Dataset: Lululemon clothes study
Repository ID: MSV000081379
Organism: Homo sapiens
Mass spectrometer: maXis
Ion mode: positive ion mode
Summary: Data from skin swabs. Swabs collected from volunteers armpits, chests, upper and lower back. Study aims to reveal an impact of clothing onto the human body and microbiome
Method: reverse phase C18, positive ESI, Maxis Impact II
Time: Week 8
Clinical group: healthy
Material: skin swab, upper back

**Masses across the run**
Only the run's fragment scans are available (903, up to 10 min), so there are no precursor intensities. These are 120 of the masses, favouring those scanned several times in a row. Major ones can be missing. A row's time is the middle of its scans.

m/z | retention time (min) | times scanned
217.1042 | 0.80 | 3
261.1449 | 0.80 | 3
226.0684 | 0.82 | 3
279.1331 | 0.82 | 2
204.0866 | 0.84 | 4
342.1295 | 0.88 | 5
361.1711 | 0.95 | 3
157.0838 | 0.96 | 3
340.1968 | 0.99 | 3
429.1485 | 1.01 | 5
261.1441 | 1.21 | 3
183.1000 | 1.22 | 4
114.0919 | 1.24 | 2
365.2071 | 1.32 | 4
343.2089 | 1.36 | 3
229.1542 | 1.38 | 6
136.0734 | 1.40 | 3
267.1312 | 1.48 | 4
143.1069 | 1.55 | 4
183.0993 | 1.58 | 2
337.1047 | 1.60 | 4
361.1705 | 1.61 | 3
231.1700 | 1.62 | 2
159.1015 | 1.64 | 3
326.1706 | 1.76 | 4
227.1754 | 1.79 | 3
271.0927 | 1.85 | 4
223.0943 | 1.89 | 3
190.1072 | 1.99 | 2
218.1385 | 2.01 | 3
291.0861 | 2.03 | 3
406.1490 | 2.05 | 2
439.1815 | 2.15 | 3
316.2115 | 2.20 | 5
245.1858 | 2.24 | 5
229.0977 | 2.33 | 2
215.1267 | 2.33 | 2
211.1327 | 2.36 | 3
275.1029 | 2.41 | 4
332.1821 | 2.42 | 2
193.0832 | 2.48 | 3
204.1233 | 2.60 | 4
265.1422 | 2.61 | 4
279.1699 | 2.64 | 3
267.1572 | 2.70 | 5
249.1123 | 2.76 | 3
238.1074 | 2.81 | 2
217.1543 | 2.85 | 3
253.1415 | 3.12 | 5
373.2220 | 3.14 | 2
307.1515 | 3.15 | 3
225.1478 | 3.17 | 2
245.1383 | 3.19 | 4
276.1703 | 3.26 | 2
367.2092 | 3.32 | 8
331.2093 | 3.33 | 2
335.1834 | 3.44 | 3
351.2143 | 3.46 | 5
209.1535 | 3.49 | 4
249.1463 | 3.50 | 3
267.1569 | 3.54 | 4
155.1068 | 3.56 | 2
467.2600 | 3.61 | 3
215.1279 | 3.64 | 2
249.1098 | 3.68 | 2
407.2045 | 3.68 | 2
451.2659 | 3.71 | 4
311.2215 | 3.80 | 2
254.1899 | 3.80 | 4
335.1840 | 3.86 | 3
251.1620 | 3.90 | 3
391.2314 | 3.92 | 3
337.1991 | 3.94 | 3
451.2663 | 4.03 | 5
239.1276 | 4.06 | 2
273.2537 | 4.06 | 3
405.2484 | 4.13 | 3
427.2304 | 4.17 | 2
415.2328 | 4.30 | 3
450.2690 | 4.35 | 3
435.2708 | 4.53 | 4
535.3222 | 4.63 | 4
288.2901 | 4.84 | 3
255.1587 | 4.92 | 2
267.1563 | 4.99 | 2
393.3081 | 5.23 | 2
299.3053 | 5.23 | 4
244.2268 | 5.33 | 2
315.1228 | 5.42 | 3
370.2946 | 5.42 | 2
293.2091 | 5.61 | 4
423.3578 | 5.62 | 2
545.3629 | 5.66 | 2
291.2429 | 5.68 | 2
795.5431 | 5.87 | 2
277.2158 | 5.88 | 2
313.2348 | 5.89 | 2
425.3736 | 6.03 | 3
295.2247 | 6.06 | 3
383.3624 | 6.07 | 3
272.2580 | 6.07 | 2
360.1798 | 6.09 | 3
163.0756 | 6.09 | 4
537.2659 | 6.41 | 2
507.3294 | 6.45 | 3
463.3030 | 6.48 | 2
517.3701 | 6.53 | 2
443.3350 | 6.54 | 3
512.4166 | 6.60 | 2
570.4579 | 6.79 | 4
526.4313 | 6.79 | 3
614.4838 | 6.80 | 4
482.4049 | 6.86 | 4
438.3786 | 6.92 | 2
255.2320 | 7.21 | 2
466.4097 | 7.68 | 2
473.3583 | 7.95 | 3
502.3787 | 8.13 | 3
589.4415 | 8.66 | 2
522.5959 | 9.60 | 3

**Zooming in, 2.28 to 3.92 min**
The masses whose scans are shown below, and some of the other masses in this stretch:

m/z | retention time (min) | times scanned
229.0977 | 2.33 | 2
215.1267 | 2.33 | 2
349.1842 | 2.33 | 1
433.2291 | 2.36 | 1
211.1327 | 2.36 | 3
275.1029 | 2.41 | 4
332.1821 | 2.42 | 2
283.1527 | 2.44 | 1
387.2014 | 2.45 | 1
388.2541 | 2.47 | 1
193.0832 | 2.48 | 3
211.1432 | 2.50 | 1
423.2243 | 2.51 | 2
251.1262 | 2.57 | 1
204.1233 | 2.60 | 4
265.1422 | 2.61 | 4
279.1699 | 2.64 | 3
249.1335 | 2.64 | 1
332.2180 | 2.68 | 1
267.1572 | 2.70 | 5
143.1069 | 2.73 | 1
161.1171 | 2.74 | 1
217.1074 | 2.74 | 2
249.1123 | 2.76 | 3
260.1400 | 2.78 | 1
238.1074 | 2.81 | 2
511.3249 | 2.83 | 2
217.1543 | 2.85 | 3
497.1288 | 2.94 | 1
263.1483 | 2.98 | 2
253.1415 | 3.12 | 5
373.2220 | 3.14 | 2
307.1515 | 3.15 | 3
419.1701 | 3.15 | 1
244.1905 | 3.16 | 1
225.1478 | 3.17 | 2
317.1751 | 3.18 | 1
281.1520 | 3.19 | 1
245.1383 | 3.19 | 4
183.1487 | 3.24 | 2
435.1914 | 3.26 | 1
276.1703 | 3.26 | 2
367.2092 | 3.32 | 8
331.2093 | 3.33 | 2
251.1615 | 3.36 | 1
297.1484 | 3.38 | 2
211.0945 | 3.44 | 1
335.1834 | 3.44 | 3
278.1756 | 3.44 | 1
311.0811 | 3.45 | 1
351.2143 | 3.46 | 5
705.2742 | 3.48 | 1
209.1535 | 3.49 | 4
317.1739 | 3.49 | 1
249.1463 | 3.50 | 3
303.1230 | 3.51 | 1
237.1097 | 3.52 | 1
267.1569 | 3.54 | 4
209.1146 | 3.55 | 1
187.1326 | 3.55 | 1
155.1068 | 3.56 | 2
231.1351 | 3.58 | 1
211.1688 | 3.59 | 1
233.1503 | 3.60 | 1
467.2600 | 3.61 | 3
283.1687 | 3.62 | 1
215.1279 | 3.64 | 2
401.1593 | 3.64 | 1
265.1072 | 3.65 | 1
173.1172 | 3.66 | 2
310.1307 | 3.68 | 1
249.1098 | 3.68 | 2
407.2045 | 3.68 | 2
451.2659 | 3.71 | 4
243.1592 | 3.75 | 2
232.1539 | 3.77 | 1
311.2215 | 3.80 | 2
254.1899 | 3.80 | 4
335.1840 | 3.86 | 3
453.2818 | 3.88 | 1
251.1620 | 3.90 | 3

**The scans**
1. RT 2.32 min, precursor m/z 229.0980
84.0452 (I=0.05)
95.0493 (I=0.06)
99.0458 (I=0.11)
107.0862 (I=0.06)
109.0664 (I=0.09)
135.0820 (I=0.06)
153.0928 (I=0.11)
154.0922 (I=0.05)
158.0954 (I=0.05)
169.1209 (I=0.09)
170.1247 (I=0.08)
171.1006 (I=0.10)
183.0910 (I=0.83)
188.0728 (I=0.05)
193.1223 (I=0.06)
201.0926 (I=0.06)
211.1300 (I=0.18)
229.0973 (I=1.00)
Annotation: Losses from the precursor: CH2O2 to 183.0910. Ranked ion formulas (unconfirmed): C13H13N2O2+ 0.79. If C13H13N2O2+: fragment formulas: 188.0728 C11H10NO2+, 183.0910 C12H11N2+, 158.0954 C11H12N+, 135.0820 C9H11O+, 109.0664 C7H9O+, 99.0458 C5H7O2+, 95.0493 C6H7O+, 84.0452 C4H6NO+. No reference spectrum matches.

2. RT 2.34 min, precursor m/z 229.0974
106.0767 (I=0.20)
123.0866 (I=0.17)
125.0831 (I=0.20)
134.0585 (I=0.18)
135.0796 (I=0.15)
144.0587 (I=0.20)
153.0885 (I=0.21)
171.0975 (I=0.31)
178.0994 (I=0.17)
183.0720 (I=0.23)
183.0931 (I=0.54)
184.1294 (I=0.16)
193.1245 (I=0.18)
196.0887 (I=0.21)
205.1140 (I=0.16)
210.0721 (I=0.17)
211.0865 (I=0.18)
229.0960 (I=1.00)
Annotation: Losses from the precursor: H2O to 211.0865, CH2O2 to 183.0931. No formula scored well. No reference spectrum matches.

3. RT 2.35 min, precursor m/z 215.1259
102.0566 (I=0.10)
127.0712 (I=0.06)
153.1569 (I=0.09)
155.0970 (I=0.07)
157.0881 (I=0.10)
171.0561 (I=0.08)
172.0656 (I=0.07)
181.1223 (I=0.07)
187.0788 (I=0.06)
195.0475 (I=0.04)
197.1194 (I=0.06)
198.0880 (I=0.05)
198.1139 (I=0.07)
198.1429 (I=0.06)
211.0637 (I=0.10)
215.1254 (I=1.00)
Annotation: Tentative composition C11H19O4+. A better scan would help confirm this.

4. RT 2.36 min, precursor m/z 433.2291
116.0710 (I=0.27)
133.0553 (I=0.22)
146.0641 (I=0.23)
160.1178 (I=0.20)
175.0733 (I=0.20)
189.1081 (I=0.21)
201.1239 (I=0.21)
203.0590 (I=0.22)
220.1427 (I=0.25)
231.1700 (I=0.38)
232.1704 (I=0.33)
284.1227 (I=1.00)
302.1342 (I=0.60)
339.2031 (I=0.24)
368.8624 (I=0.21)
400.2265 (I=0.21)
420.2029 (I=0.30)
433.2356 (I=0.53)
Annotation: By mass alone: 116.0710 C5H10NO2+. No formula scored well. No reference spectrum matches.

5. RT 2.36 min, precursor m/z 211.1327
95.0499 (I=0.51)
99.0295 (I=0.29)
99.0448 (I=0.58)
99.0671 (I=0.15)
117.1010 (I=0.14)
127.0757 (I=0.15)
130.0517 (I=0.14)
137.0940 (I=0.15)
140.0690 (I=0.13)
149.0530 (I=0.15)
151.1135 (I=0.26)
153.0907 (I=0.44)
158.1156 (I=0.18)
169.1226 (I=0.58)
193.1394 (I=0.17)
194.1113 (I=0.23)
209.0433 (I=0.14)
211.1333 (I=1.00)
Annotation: Tentative composition C12H19O3+. Confidence 0.88.
Annotated peaks: m/z 95.0499 C6H7O+ (loss of C6H12O2); m/z 99.0448 C5H7O2+ (loss of C7H12O); m/z 127.0757 C7H11O2+ (loss of C5H8O); m/z 151.1135 C10H15O+ (loss of C2H4O2); m/z 153.0907 C9H13O2+ (loss of C3H6O); m/z 169.1226 C10H17O2+ (loss of C2H2O); m/z 211.1333 C12H19O3+ precursor

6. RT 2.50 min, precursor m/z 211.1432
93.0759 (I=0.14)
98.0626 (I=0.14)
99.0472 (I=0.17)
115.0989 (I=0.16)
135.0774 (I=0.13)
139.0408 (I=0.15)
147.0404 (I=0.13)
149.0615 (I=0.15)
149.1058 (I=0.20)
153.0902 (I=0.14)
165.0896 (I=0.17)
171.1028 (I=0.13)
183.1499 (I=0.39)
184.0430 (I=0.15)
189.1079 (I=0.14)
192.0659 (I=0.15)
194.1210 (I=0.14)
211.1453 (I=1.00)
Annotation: Tentative composition C11H19N2O2+.

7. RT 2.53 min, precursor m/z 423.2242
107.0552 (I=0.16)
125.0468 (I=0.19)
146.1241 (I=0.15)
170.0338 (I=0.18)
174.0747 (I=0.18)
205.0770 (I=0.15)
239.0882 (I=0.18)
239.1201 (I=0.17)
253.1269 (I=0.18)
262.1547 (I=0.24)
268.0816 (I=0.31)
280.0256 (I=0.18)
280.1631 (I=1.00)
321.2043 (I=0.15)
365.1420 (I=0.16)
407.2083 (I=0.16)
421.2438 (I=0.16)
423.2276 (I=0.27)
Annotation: Ranked ion formulas (unconfirmed): C20H31N4O6+ 0.12. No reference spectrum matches.

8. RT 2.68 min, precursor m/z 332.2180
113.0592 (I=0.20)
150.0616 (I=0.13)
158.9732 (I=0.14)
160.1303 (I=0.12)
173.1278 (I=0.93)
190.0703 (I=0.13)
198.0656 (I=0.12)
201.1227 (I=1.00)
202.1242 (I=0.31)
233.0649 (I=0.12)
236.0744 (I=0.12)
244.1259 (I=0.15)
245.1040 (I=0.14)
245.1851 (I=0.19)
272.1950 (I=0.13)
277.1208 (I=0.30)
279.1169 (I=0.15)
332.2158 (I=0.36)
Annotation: Tentative composition C15H30N3O5+. Confidence 0.54.
Annotated peaks: m/z 113.0592 C6H9O2+; m/z 173.1278 C8H17N2O2+ (loss of C7H13NO3); m/z 190.0703 C7H12NO5+ (loss of C8H18N2); m/z 201.1227 C9H17N2O3+ (loss of C6H13NO2); m/z 245.1851 C12H25N2O3+ (loss of C3H5NO2); m/z 272.1950 C13H26N3O3+ (loss of C2H4O2); m/z 332.2158 C15H30N3O5+ precursor
Chance of each structure for C15H29N3O5 [M+H]+: Ser-Leu-Leu, CC(C)CC(NC(=O)C(CC(C)C)NC(=O)C(N)CO)C(=O)O: 20%; Ser-Ile-Ile, CCC(C)C(NC(=O)C(NC(=O)C(N)CO)C(C)CC)C(=O)O: 7%; Ser-Ile-Leu, CCC(C)C(NC(=O)C(N)CO)C(=O)NC(CC(C)C)C(=O)O: 6%; Ser-Leu-Ile, CCC(C)C(NC(=O)C(CC(C)C)NC(=O)C(N)CO)C(=O)O: 6%; other: 61%

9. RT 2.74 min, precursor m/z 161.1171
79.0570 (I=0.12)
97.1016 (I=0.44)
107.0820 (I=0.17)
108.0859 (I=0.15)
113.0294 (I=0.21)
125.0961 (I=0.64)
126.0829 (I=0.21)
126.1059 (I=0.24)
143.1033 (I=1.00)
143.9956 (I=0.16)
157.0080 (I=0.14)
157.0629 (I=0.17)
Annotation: Ion formula C8H17O3+; adduct and structure open. A better scan would help confirm this.

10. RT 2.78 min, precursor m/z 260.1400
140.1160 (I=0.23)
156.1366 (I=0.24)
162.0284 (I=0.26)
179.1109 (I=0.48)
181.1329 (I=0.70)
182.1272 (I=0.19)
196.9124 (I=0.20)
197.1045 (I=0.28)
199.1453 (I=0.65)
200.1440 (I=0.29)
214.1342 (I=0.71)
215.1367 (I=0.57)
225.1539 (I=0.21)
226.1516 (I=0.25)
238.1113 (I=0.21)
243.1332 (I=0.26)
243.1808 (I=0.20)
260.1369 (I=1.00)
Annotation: Losses from the precursor: H2S to 226.1516, CH2O2 to 214.1342. No formula scored well. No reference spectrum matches.

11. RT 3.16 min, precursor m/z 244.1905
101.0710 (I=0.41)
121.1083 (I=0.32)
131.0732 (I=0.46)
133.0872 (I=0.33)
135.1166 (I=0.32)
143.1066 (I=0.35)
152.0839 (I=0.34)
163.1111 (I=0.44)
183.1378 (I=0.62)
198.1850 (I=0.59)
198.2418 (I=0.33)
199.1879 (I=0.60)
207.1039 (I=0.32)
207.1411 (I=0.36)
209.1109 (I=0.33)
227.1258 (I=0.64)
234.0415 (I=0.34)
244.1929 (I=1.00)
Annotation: Tentative composition C13H26NO3+. Much of the strong signal is not assigned to this ion.

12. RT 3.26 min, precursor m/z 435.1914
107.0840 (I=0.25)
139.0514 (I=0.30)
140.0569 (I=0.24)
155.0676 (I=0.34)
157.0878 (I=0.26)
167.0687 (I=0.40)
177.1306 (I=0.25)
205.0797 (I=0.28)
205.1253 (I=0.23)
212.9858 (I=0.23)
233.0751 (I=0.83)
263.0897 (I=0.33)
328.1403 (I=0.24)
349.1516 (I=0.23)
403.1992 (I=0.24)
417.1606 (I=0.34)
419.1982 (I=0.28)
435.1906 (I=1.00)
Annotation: Ranked ion formulas (unconfirmed): C17H31N4O7S+ 0.34. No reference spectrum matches.

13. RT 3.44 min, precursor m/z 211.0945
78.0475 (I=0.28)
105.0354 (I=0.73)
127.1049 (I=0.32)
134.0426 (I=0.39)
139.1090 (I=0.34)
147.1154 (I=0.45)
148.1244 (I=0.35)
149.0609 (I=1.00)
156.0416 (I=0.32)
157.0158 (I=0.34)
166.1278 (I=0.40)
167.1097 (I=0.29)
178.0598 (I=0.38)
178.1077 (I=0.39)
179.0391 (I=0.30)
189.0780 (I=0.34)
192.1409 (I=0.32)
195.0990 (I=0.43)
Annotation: Ranked ion formulas (unconfirmed): C11H15O4+ 0.13. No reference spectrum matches.

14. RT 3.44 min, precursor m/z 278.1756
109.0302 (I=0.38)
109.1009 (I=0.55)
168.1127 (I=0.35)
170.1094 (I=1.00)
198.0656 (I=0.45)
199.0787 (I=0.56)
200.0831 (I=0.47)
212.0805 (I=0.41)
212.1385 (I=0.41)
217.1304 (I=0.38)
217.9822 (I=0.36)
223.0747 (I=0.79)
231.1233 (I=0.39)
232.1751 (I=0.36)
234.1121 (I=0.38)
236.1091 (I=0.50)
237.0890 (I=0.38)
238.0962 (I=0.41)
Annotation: Tentative composition C16H24NO3+.

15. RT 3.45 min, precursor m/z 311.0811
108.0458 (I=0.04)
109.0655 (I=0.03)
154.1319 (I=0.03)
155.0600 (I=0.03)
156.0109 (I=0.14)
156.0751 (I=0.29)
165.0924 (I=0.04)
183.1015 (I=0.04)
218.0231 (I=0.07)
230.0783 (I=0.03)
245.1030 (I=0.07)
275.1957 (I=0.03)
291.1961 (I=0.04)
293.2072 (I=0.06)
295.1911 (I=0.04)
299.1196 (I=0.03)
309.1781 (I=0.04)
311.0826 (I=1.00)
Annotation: Tentatively Sulfadimethoxine, COc1cc(NS(=O)(=O)c2ccc(N)cc2)nc(OC)n1 (C12H14N4O4S, [M+H]+). Confidence 0.56.
Annotated peaks: m/z 108.0458 C6H6NO+; m/z 109.0655 C7H9O+; m/z 156.0109 C6H6NO2S+ (loss of C6H9N3O2); m/z 156.0751 C6H10N3O2+ (loss of C6H5NO2S); m/z 165.0924 C10H13O2+ (loss of C2H2N4O2S); m/z 183.1015 C10H15O3+ (loss of C2N4OS); m/z 218.0231 C6H8N3O4S+ (loss of C6H7N); m/z 245.1030 C12H13N4O2+ (loss of H2O2S); m/z 311.0826 C12H15N4O4S+ precursor
Chance of each structure for C12H14N4O4S [M+H]+: Sulfadimethoxine, COc1cc(NS(=O)(=O)c2ccc(N)cc2)nc(OC)n1: 56%; sulphamoprine, COc1cc(OC)nc(NS(=O)(=O)c2ccc(N)cc2)n1: 17%; Sulfadoxine, COc1ncnc(NS(=O)(=O)c2ccc(N)cc2)c1OC: 13%; other: 14%

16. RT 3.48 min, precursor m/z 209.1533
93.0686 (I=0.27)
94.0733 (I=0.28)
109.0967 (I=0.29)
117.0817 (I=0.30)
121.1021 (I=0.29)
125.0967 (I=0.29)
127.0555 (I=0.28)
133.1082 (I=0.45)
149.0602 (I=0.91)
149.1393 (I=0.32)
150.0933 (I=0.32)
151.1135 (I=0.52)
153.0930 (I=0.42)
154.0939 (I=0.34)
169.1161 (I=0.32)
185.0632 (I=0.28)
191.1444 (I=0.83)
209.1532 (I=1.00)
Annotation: Tentative composition C13H21O2+. Much of the strong signal is not assigned to this ion.

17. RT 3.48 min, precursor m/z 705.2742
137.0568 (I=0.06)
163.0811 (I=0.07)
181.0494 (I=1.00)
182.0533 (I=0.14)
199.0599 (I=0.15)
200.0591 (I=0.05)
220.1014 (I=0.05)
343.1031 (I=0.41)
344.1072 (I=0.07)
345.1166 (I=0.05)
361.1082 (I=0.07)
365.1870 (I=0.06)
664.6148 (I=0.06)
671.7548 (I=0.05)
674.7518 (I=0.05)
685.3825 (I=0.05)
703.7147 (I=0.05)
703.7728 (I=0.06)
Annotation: C35H45O15+; most likely C35H44O15 as [M+H]+. No structure assigned. Confidence 0.91. Class: Lignan glycosides. A better scan would help confirm this.
Annotated peaks: m/z 181.0494 C9H9O4+; m/z 199.0599 C9H11O5+; m/z 343.1031 C15H19O9+; m/z 345.1166 C15H21O9+; m/z 361.1082 C22H17O5+; m/z 365.1870 C27H25O+
Chance of each structure for C35H44O15 [M+H]+: COc1cc(CC(CO)C(CO)Cc2ccc(OC3OC(COC(=O)c4cc(OC)c(O)c(OC)c4)C(O)C(O)C3O)c(OC)c2)ccc1O (in silico): 14%; other: 86%

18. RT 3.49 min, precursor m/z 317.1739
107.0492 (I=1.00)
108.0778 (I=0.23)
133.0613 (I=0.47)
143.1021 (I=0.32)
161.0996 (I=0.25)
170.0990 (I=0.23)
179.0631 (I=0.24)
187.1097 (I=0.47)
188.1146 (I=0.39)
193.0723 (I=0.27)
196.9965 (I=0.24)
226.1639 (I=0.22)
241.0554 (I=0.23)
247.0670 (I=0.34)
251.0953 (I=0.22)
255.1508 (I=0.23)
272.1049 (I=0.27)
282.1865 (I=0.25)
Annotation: Tentative composition C19H25O4+. A better scan would help confirm this. Much of the strong signal is not assigned to this ion.

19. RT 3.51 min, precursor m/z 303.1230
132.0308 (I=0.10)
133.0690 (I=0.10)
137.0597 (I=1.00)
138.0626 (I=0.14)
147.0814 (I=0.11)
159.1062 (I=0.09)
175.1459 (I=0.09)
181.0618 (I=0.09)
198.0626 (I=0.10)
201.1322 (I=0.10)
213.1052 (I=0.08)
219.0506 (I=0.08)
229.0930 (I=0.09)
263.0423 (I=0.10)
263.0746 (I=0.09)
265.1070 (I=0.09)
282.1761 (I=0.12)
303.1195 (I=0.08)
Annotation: C17H19O5+; most likely C17H18O5 as [M+H]+. No structure assigned. A better scan would help confirm this. Confidence 0.77.
Annotated peaks: m/z 137.0597 C8H9O2+ (loss of C9H10O3); m/z 147.0814 C10H11O+ (loss of C7H8O4); m/z 265.1070 C14H17O5+ (loss of C3H2); m/z 303.1195 C17H19O5+ precursor

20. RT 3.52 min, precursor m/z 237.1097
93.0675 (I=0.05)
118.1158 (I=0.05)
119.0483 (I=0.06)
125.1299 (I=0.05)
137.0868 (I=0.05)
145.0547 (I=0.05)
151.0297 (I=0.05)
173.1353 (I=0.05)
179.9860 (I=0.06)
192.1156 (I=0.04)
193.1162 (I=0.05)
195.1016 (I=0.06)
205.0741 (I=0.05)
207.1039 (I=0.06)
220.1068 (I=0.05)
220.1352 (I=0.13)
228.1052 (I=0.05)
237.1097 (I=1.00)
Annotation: Tentative composition C11H18NaO4+. This ion alone may not settle the call.

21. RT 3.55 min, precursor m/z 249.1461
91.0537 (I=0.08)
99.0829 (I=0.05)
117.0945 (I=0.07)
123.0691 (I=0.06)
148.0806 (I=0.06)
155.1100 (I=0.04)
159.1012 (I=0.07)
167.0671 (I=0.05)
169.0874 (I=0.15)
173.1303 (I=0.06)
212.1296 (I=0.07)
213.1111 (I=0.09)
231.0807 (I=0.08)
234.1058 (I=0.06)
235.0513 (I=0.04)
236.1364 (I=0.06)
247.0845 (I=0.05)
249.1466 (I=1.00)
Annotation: Ion formula C13H22NaO3+; adduct and structure open. This ion alone may not settle the call.

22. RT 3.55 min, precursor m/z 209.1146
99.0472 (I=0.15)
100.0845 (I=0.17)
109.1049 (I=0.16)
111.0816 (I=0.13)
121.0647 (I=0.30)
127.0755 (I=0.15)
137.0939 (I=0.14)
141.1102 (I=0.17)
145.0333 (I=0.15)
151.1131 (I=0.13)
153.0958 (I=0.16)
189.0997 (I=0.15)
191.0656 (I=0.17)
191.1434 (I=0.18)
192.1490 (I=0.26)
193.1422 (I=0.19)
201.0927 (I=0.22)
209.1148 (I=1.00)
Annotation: Tentative composition C12H17O3+. A better scan would help confirm this. Much of the strong signal is not assigned to this ion.

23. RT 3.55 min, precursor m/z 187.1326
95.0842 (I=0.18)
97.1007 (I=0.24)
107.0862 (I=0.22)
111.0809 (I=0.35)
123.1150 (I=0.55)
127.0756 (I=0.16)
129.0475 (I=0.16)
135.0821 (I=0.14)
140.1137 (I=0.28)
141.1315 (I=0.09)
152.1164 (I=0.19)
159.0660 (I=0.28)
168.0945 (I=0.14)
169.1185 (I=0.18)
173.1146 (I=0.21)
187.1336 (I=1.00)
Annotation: C10H19O3+; most likely C10H18O3 as [M+H]+. No structure assigned. Confidence 0.77.
Annotated peaks: m/z 95.0842 C7H11+ (loss of C3H8O3); m/z 97.1007 C7H13+ (loss of C3H6O3); m/z 107.0862 C8H11+; m/z 111.0809 C7H11O+ (loss of C3H8O2); m/z 123.1150 C9H15+ (loss of CH2O2 + H2O); m/z 127.0756 C7H11O2+ (loss of C3H8O); m/z 135.0821 C9H11O+; m/z 187.1336 C10H19O3+ precursor
Chance of each structure for C10H18O3 [M+H]+: 4-Oxodecanoic acid, CCCCCCC(=O)CCC(=O)O: 6%; 4-[(3S,4R)-4-hydroxyhexan-3-yl]-3-methyloxetan-2-one, CCC(O)C(CC)C1OC(=O)C1C: 4%; 2,5-diethyl-3-methyloxolane-3-carboxylic acid, CCC1CC(C)(C(=O)O)C(CC)O1: 4%; other: 86%

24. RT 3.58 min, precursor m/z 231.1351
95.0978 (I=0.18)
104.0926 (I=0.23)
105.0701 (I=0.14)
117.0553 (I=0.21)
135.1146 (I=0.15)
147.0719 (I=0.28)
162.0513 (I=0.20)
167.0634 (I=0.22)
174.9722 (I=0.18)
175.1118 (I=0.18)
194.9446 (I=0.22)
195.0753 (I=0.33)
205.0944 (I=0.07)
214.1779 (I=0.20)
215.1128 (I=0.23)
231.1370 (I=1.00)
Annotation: Ion formula C13H20NaO2+; adduct and structure open. This ion alone may not settle the call. Much of the strong signal is not assigned to this ion.

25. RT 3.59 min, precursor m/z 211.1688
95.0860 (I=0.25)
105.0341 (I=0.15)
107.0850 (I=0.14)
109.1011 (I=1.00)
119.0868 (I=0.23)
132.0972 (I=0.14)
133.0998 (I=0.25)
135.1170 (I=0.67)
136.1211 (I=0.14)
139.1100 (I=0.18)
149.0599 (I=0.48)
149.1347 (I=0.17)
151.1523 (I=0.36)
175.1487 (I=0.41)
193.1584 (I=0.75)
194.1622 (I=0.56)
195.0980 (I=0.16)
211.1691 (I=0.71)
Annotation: C13H23O2+; most likely C13H22O2 as [M+H]+. No structure assigned. Confidence 0.78.
Annotated peaks: m/z 95.0860 C7H11+ (loss of C6H12O2); m/z 107.0850 C8H11+ (loss of C5H12O2); m/z 109.1011 C8H13+ (loss of C5H10O2); m/z 133.0998 C10H13+; m/z 135.1170 C10H15+ (loss of C3H8O2); m/z 139.1100 C9H15O+ (loss of C4H8O); m/z 175.1487 C13H19+ (loss of 2 H2O); m/z 193.1584 C13H21O+ (loss of H2O); m/z 211.1691 C13H23O2+ precursor

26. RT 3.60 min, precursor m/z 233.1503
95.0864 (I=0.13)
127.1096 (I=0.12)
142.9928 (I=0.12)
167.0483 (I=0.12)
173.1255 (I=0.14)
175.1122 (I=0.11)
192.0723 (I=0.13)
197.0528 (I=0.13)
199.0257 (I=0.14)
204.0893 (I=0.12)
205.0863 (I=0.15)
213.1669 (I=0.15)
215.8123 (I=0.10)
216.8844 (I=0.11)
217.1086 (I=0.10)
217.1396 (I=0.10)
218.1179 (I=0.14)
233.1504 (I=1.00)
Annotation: Elutes with scan 25, and the two masses fit one molecule, C13H22O2, as [M+H]+ there and [M+Na]+ here. So this ion is probably C13H22NaO2+.

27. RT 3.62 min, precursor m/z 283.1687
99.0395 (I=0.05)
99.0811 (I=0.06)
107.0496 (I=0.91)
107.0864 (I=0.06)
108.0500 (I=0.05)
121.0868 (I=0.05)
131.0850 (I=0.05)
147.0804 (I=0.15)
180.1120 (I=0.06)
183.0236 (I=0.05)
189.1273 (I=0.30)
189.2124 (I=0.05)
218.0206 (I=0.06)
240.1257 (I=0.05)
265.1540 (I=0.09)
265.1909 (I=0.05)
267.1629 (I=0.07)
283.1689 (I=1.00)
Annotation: C19H23O2+; most likely C19H22O2 as [M+H]+. No structure assigned. Confidence 0.78.
Annotated peaks: m/z 99.0811 C6H11O+ (loss of C13H12O); m/z 107.0496 C7H7O+ (loss of C12H16O); m/z 107.0864 C8H11+ (loss of C11H12O2); m/z 131.0850 C10H11+ (loss of C9H12O2); m/z 147.0804 C10H11O+ (loss of C9H12O); m/z 189.1273 C13H17O+ (loss of C6H6O); m/z 283.1689 C19H23O2+ precursor

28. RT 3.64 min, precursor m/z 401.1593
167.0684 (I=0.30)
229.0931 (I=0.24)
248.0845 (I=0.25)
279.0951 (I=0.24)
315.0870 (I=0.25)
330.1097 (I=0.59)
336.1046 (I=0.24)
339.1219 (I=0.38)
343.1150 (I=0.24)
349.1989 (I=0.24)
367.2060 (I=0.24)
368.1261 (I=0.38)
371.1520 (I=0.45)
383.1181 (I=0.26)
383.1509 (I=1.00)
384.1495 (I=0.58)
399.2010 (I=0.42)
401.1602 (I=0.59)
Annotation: Tentative composition C22H25O7+.

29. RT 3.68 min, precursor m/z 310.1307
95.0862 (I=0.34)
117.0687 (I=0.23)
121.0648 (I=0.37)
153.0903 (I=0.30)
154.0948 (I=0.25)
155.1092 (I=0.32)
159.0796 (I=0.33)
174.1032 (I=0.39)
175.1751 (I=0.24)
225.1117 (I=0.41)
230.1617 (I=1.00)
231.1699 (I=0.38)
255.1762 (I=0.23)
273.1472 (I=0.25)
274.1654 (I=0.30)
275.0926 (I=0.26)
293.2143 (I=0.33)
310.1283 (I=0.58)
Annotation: Losses from the precursor: H2O + NH3 to 275.0926. By mass alone: 95.0862 C7H11+. No formula scored well. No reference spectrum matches.

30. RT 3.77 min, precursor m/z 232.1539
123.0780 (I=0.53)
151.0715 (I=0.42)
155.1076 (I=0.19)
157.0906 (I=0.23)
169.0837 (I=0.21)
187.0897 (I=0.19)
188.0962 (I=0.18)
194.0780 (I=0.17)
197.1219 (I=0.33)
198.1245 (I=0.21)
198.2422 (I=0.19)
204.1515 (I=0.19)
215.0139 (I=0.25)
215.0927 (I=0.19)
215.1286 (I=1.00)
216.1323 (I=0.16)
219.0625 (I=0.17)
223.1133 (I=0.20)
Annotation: Tentative composition C11H22NO4+. A better scan would help confirm this. Much of the strong signal is not assigned to this ion.

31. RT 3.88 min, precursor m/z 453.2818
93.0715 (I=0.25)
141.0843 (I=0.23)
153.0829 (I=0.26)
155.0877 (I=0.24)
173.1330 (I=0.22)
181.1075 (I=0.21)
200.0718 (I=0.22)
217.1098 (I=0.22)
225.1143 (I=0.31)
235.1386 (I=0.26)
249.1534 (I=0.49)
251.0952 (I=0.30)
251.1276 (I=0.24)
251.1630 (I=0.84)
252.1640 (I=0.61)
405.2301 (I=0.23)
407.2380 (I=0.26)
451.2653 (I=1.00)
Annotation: Losses from the precursor: C2H6O to 407.2380. By mass alone: 93.0715 C7H9+. No formula scored well. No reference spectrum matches.

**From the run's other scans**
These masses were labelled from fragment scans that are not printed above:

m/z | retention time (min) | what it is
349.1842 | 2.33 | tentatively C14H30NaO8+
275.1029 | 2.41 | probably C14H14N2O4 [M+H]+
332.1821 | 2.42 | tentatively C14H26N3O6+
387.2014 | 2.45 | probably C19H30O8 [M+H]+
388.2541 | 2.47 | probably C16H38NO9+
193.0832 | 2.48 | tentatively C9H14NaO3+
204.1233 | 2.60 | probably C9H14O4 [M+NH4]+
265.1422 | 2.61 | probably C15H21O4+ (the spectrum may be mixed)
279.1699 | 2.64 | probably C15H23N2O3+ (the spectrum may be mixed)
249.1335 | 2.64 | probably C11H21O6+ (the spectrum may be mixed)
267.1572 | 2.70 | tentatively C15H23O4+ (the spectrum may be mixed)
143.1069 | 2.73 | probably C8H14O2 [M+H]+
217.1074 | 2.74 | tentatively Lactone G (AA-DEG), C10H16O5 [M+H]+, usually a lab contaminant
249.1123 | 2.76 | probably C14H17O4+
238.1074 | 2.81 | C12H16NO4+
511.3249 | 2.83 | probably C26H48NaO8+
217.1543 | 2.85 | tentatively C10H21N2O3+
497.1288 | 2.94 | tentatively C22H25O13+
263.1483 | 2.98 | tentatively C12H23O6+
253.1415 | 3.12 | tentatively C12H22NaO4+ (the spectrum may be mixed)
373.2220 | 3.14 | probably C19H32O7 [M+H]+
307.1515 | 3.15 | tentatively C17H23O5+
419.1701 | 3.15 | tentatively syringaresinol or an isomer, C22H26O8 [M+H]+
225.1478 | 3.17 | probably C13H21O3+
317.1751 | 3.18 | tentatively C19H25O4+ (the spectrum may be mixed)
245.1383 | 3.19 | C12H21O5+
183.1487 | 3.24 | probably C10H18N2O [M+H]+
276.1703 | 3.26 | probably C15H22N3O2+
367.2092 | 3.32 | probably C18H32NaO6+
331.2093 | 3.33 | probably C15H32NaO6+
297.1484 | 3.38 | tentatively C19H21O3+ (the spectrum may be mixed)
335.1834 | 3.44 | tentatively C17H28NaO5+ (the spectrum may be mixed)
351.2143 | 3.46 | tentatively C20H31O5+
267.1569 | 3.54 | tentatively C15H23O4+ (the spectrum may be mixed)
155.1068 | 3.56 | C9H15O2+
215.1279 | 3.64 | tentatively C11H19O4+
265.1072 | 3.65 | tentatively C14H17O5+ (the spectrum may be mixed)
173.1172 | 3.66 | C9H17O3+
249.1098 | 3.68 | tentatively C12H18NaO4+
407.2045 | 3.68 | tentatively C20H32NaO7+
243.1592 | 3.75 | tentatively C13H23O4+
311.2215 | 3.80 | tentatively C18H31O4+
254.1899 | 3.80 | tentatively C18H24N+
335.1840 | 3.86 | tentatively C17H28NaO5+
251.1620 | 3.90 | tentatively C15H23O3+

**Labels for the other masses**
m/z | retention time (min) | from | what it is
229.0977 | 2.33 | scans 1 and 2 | unknown
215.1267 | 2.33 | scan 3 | tentatively C11H19O4+
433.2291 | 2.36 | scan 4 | unknown
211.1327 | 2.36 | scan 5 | tentatively C12H19O3+
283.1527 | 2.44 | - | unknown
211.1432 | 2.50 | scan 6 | tentatively C11H19N2O2+
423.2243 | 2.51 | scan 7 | unknown
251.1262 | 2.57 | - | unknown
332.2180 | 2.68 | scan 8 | tentatively C15H30N3O5+
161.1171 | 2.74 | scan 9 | probably C8H17O3+
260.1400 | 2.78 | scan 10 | unknown
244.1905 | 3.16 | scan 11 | tentatively C13H26NO3+ (the spectrum may be mixed)
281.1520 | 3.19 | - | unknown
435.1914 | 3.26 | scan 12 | unknown
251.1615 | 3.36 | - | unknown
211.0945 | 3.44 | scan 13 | unknown
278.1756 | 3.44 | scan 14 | tentatively C16H24NO3+
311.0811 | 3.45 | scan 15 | tentatively Sulfadimethoxine, C12H14N4O4S [M+H]+, often an added standard
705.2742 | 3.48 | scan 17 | probably C35H44O15 [M+H]+
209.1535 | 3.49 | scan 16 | tentatively C13H21O2+ (the spectrum may be mixed)
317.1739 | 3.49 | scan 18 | tentatively C19H25O4+ (the spectrum may be mixed)
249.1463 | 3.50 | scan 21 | probably C13H22NaO3+
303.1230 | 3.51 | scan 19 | probably C17H18O5 [M+H]+
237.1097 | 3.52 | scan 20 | tentatively C11H18NaO4+
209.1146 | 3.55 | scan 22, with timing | tentatively C12H17O3+ (the spectrum may be mixed), though it may just be [M+Na]+ of the molecule that gives 187.1326 (C10H18O3)
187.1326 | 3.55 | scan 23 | probably C10H18O3 [M+H]+
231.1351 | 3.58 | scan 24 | probably C13H20NaO2+ (the spectrum may be mixed)
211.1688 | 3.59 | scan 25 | probably C13H22O2 [M+H]+
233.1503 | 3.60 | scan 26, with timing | probably [M+Na]+ of the molecule that gives 211.1688 (C13H22O2)
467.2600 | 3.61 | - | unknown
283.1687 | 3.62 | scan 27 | probably C19H22O2 [M+H]+
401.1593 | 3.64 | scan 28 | tentatively C22H25O7+
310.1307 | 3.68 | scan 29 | unknown
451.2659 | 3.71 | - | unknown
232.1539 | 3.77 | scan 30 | tentatively C11H22NO4+ (the spectrum may be mixed)
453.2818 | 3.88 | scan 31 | unknown

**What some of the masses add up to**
- At 3.59 min, 2 masses probably come from one molecule, C13H22O2: 211.1688 [M+H]+ and 233.1503 [M+Na]+.